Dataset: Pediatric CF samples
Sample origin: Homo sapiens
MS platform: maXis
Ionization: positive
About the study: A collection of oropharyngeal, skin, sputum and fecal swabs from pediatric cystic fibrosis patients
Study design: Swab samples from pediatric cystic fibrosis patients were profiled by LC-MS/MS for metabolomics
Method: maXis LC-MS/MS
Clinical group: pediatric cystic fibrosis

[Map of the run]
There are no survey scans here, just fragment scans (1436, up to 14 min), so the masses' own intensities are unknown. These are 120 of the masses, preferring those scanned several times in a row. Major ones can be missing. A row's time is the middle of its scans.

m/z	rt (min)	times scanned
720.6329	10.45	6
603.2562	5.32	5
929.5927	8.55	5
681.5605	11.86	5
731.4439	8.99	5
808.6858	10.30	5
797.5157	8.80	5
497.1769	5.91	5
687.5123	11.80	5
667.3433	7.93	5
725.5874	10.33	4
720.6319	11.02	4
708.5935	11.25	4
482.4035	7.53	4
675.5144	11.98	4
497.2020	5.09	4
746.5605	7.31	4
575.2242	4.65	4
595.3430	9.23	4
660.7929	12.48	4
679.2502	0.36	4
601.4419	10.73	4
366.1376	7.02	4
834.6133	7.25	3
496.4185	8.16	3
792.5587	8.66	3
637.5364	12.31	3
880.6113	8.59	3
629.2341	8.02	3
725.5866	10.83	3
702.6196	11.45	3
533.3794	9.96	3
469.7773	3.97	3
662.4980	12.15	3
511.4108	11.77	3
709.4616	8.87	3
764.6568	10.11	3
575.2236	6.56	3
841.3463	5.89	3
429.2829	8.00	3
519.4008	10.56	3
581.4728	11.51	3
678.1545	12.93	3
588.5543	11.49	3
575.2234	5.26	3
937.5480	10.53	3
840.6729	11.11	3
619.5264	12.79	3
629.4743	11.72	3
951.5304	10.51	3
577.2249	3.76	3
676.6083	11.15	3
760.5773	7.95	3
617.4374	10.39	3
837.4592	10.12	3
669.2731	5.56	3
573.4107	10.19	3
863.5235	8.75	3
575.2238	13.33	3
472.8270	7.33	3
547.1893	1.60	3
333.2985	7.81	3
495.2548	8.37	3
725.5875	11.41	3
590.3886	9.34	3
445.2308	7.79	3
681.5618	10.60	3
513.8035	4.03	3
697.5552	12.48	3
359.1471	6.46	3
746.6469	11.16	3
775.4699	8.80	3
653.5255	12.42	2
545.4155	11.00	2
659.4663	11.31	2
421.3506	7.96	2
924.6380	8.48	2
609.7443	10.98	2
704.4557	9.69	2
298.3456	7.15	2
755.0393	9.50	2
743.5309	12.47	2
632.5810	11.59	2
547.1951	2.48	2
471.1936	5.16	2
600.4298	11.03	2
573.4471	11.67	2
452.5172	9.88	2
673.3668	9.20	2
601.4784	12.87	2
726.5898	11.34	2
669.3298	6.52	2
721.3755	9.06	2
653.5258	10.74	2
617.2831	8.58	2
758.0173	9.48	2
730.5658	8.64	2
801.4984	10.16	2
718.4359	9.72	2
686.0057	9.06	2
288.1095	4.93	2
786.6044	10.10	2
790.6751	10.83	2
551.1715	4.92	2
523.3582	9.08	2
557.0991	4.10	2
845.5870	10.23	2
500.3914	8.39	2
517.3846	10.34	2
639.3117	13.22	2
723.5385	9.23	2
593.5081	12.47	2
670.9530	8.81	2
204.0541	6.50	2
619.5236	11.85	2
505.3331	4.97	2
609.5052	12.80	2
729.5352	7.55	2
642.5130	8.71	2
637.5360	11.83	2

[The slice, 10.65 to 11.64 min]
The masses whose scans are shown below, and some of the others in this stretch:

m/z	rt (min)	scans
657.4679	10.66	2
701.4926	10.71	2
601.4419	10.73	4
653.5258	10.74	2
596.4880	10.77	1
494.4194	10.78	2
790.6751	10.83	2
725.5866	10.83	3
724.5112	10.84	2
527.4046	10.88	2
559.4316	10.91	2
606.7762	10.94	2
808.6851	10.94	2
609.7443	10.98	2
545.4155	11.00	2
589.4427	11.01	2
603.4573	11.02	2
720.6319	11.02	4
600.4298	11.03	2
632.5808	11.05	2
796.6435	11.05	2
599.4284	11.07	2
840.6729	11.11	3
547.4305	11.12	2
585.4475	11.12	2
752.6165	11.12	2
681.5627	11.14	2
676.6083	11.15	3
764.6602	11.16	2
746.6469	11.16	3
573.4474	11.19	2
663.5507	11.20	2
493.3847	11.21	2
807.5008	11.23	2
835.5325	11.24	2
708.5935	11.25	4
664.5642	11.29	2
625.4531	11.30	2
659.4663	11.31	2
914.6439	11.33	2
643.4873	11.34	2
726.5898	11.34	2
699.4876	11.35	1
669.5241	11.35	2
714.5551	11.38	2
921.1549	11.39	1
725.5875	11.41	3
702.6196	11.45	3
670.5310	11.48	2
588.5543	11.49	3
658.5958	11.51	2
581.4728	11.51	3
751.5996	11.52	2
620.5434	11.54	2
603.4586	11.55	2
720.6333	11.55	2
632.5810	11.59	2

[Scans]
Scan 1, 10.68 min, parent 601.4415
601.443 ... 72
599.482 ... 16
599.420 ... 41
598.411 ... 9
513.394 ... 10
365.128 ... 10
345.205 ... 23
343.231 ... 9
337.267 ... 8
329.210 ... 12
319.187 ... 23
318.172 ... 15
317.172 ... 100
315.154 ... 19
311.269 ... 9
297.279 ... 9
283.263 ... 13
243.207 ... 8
Tentative composition C37H61O6+. A better scan would help confirm this. Estimated probability 0.80.
Annotated peaks:
  283.263 C18H35O2+
  297.279 C19H37O2+
  317.172 C19H25O4+
  329.210 C21H29O3+
  345.205 C21H29O4+
  513.394 C33H53O4+ (C4H8O2 lost)
  601.443 precursor

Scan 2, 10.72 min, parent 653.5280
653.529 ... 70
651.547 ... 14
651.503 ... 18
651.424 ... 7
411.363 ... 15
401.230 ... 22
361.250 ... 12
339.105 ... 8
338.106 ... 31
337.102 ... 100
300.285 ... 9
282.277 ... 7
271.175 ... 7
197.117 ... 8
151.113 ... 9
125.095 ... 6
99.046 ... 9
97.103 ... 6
Unknown.

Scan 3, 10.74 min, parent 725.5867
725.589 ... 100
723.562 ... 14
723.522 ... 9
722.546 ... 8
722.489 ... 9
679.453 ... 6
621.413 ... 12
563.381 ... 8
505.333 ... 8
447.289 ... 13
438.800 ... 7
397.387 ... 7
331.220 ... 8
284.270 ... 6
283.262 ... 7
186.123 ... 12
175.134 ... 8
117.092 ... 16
Tentative composition C41H82NaO8+. This ion alone may not settle the call.

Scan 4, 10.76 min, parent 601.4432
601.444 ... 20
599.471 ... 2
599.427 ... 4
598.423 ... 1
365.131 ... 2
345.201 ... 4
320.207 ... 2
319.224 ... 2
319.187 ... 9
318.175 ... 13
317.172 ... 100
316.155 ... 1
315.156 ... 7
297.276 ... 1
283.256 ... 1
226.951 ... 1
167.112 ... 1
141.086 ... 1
Tentative composition C37H61O6+. A better scan would help confirm this.

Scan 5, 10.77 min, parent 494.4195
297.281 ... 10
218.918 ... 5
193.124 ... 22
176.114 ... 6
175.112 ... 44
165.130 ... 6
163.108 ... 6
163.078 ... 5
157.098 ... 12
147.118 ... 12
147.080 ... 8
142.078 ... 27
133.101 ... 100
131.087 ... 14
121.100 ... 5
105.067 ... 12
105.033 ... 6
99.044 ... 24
Tentative composition C30H56NO4+. This ion alone may not settle the call. Estimated probability 0.82.
Annotated peaks:
  99.044 C5H7O2+
  105.033 C7H5O+
  121.100 C9H13+
  133.101 C10H13+
  142.078 C11H10+•
  147.080 C10H11O+
  175.112 C12H15O+

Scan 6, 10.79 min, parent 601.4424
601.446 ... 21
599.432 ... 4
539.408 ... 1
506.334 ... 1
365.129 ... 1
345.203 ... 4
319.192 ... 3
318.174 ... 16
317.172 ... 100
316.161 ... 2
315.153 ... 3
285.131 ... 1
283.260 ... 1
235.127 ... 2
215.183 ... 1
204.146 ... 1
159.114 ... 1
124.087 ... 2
Tentative composition C37H61O6+. A better scan would help confirm this.

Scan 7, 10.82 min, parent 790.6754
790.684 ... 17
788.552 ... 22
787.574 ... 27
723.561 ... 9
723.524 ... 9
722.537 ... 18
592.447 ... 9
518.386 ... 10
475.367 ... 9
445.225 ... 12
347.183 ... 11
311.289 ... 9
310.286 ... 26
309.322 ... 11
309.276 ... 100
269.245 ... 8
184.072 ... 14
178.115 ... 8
Tentative composition C45H92NO9+. A better scan would help confirm this.

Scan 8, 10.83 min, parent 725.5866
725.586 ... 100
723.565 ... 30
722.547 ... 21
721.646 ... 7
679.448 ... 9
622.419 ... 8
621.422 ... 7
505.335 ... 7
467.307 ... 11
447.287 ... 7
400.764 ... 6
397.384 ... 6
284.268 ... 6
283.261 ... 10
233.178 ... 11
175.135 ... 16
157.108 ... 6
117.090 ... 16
Tentative composition C41H82NaO8+. This ion alone may not settle the call.

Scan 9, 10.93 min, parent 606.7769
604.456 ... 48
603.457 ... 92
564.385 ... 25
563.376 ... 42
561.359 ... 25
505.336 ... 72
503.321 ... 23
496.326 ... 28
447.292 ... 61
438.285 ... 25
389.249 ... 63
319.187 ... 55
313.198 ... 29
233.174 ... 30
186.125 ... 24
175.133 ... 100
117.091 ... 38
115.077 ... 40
Fragments with one fitting formula: 117.091 C6H13O2+.

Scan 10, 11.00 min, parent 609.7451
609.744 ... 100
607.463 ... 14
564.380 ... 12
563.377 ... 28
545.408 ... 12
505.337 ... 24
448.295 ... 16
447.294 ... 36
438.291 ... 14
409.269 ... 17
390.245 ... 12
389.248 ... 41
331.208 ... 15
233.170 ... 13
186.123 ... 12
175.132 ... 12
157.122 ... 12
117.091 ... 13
Fragments with one fitting formula: 157.122 C9H17O2+, 117.091 C6H13O2+.

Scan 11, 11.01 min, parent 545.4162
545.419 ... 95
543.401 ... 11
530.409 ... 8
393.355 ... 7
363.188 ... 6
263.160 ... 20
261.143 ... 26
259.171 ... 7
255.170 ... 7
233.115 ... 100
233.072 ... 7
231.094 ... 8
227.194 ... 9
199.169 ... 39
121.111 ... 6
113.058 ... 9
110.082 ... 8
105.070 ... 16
Likely formula C32H58O5 ([M+Na]+, ion C32H58NaO5+). A better scan would help confirm this. Estimated probability 0.77.
Annotated peaks:
  105.070 C8H9+
  199.169 C12H23O2+
  233.115 C12H18NaO3+
  255.170 C16H24NaO+
  263.160 C14H24NaO3+
  545.419 precursor

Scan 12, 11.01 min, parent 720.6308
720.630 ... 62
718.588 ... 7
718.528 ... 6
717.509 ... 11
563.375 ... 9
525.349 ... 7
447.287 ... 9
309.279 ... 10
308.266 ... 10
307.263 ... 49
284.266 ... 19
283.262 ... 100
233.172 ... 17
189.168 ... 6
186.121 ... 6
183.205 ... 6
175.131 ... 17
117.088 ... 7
Tentatively CCCCCCCCCCCCCCCC(=O)OCCOCCOCCOCCOCCOCCOCCCCCCCCCCCCC or a related isomer (C41H82O8, [M+NH4]+). A better scan would help confirm this. Estimated probability 0.59.
Annotated peaks:
  283.262 C18H35O2+
  307.263 C20H35O2+
  309.279 C20H37O2+
  720.630 precursor

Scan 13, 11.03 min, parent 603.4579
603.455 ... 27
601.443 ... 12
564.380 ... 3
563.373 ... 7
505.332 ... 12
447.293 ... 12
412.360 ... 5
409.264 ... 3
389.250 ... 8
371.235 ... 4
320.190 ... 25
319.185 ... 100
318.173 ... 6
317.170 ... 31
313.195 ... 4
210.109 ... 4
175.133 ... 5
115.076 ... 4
Tentative composition C35H64NaO6+. Estimated probability 0.60.
Ranked candidates for C35H64O6 [M+Na]+:
  Giganin, CCCCCCCCCCCCCCC(O)C(O)CCC=CCCC(O)CCCCCC(O)CC1=CC(C)OC1=O: 0.10
  Murisolin, CCCCCCCCCCCCC(O)C1CCC(C(O)CCCCCCCCCCC(O)CC2=CC(C)OC2=O)O1: 0.05
  CCCCCCCCCCCCCCC(O)C1CC(O)C(CCCCCCCCCC(O)CC2=CC(C)OC2=O)O1: 0.04
  Corossoline, CCCCCCCCCCCCC(O)C1CCC(C(O)CCCCC(O)CCCCCCCC2=CC(C)OC2=O)O1: 0.04
  Longifolicin, CCCCCCCCCCCCCCC(O)C1CCC(C(O)CCC(O)CCCCCCCC2=CC(C)OC2=O)O1: 0.03
  something else: 0.74
Annotated peaks:
  175.133 C9H19O3+
  319.185 C17H28NaO4+
  603.455 precursor

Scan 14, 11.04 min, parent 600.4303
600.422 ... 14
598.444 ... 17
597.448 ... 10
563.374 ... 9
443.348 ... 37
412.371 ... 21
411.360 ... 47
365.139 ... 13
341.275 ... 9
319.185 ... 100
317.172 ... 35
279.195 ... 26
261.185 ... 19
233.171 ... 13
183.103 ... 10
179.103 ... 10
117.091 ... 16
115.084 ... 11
Fragments with one fitting formula: 117.091 C6H13O2+.

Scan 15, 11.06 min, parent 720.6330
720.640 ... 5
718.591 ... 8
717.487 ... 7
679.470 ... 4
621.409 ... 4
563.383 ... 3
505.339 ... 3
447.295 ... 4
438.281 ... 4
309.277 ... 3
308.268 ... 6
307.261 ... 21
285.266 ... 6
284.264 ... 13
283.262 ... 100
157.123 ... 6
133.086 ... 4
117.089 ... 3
Tentatively CCCCCCCCCCCCCCCC(=O)OCCOCCOCCOCCOCCOCCOCCCCCCCCCCCCC or a related isomer (C41H82O8, [M+NH4]+). Estimated probability 0.61.
Annotated peaks:
  283.262 C18H35O2+
  307.261 C20H35O2+
  720.640 precursor

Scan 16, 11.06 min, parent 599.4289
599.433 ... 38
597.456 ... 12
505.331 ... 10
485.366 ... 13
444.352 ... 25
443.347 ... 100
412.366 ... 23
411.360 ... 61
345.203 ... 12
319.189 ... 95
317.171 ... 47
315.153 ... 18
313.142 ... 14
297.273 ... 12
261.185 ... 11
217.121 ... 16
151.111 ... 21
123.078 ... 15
Tentative composition C37H59O6+. A better scan would help confirm this.

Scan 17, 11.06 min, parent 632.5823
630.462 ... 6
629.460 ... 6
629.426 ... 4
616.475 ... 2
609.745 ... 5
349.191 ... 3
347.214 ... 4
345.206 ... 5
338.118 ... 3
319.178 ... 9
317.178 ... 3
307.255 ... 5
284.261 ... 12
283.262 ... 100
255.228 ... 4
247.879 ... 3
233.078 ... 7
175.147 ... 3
Likely formula C37H74O6 ([M+NH4]+, ion C37H78NO6+). Estimated probability 0.88. Class: Fatty Acyls. A better scan would help confirm this.
Ranked candidates for C37H74O6 [M+NH4]+:
  CCCCCCCCCCCCCCCC(=O)OCCOCCOCCOCCOCCCCCCCCCCCCC: 0.40
  something else: 0.60
Annotated peaks:
  283.262 C18H35O2+

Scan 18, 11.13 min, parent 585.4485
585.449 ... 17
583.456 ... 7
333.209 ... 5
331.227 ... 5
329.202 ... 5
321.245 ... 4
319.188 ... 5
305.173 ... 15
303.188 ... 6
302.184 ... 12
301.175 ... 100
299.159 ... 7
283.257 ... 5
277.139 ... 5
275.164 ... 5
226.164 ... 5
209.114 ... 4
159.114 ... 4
Tentative composition C37H61O5+. A better scan would help confirm this. Some main peaks are unassigned, so the spectrum may be mixed.

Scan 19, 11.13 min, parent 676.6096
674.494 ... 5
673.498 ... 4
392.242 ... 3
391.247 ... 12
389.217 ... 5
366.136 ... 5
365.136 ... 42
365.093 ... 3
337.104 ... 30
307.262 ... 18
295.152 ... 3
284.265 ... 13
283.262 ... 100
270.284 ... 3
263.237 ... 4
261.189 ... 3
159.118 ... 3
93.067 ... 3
Tentatively CCCCCCCCCCCCCCCC(=O)OCCOCCOCCOCCOCCOCCCCCCCCCCCCC or a related isomer (C39H78O7, [M+NH4]+). Estimated probability 0.70.
Annotated peaks:
  283.262 C18H35O2+
  307.262 C20H35O2+

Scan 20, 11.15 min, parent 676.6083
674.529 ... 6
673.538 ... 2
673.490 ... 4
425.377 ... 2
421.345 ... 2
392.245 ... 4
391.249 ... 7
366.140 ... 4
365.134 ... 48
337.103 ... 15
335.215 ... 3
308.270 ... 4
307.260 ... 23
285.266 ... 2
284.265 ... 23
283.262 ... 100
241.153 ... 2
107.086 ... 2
[M+NH4]+ of C39H78O7; probably CCCCCCCCCCCCCCCC(=O)OCCOCCOCCOCCOCCOCCCCCCCCCCCCC or a near isomer.

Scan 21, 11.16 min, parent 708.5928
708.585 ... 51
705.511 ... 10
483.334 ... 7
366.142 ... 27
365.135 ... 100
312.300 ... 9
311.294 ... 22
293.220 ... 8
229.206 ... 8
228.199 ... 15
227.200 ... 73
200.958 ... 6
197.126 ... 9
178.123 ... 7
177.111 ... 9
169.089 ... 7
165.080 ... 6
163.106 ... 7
Fragments with one fitting formula: 163.106 C6H15N2O3+.

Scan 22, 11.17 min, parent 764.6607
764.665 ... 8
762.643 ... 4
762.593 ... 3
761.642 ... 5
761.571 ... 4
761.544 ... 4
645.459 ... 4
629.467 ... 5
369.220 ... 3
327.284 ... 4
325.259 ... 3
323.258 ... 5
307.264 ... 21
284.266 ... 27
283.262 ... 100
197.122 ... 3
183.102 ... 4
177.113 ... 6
Tentative composition C43H90NO9+. Estimated probability 0.66.
Ranked candidates for C43H86O9 [M+NH4]+:
  CCCCCCCCCCCCCCCC(=O)OCCOCCOCCOCCOCCOCCOCCOCCCCCCCCCCCCC: 0.48
  something else: 0.52
Annotated peaks:
  283.262 C18H35O2+
  323.258 C20H35O3+
  764.665 precursor

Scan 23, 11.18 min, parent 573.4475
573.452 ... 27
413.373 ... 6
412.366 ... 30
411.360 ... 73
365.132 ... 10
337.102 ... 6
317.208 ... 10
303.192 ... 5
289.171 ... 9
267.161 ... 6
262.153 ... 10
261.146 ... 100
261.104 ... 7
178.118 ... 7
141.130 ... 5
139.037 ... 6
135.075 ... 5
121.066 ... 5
Composition C36H61O5+; not identified further. A better scan would help confirm this.

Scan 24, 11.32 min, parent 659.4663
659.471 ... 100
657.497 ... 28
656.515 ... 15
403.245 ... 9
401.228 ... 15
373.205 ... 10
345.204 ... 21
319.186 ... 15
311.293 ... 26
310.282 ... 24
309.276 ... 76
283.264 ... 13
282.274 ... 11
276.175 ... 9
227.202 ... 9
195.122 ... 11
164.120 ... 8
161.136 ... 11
No annotation.

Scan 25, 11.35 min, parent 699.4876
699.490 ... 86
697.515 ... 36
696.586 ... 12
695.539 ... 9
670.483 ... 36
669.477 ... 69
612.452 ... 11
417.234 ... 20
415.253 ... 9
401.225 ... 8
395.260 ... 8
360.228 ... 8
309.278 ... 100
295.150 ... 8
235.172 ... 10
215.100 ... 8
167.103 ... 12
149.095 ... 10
Neutral losses: CH2O to 669.477.

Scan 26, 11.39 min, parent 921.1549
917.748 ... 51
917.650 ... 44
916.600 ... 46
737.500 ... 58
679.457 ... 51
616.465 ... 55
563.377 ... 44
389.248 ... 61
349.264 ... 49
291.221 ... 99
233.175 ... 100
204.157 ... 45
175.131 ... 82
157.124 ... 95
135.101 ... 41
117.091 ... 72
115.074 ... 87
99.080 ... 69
Fragments with one fitting formula: 135.101 C6H15O3+, 117.091 C6H13O2+.

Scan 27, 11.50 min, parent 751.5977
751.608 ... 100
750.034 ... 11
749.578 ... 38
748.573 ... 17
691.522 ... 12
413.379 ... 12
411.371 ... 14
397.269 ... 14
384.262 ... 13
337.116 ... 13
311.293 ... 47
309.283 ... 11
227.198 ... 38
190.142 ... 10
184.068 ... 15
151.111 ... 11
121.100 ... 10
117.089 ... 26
Fragments with one fitting formula: 151.111 C10H15O+, 121.100 C9H13+.

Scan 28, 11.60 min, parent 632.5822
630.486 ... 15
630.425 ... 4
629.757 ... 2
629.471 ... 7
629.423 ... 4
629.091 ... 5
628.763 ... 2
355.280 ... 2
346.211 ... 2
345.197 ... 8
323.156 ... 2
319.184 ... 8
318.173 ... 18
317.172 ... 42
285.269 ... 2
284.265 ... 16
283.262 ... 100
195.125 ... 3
Likely formula C37H74O6 ([M+NH4]+, ion C37H78NO6+). Estimated probability 0.95. Class: Fatty Acyls.
Ranked candidates for C37H74O6 [M+NH4]+:
  CCCCCCCCCCCCCCCC(=O)OCCOCCOCCOCCOCCCCCCCCCCCCC: 0.50
  something else: 0.50
Annotated peaks:
  283.262 C18H35O2+

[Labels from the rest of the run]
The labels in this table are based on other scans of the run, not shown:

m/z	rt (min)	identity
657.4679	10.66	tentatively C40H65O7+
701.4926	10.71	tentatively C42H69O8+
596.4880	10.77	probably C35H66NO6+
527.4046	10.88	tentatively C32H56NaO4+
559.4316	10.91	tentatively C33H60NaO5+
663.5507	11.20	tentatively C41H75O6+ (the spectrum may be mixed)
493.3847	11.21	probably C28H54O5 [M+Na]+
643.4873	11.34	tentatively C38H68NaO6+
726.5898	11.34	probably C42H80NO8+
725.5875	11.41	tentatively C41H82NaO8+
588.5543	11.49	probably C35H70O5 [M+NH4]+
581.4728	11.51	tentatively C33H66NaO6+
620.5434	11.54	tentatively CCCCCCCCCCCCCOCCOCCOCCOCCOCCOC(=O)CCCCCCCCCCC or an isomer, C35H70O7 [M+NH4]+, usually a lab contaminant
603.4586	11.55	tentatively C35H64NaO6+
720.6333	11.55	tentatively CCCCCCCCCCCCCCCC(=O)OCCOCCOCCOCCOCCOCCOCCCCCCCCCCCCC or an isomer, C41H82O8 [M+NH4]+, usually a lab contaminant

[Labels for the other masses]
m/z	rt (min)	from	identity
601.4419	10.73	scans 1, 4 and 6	tentatively C37H61O6+
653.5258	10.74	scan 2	unknown
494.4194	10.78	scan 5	tentatively C30H56NO4+
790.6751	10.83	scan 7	tentatively C45H92NO9+
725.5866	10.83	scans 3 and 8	tentatively C41H82NaO8+
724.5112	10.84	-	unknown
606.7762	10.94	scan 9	unknown
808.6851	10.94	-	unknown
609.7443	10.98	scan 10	unknown
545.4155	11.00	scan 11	probably C32H58O5 [M+Na]+
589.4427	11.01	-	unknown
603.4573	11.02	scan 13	tentatively C35H64NaO6+
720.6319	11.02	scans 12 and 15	tentatively CCCCCCCCCCCCCCCC(=O)OCCOCCOCCOCCOCCOCCOCCCCCCCCCCCCC or an isomer, C41H82O8 [M+NH4]+, usually a lab contaminant
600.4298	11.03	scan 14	unknown
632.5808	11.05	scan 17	probably C37H74O6 [M+NH4]+
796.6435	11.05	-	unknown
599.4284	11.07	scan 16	tentatively C37H59O6+
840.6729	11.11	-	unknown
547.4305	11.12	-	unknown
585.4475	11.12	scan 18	tentatively C37H61O5+ (the spectrum may be mixed)
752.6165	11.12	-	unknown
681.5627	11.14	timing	probably [M+Na]+ of the molecule that gives 676.6083 (C39H78O7), usually a lab contaminant
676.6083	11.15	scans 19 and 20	likely CCCCCCCCCCCCCCCC(=O)OCCOCCOCCOCCOCCOCCCCCCCCCCCCC or an isomer, C39H78O7 [M+NH4]+, usually a lab contaminant
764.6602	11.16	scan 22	tentatively C43H90NO9+
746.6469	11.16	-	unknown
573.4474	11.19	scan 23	probably C36H61O5+
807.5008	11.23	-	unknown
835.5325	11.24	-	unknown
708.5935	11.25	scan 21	unknown
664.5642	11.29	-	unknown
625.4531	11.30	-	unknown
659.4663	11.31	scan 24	unknown
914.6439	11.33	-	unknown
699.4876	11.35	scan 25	unknown
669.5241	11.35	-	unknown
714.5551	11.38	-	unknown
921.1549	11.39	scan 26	unknown
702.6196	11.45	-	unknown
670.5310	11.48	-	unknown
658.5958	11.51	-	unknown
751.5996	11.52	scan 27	unknown
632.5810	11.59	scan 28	probably C37H74O6 [M+NH4]+

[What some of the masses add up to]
- At 11.15 min, 2 masses probably come from one molecule, likely CCCCCCCCCCCCCCCC(=O)OCCOCCOCCOCCOCCOCCCCCCCCCCCCC or an isomer (C39H78O7), usually a lab contaminant: 676.6083 [M+NH4]+ and 681.5627 [M+Na]+.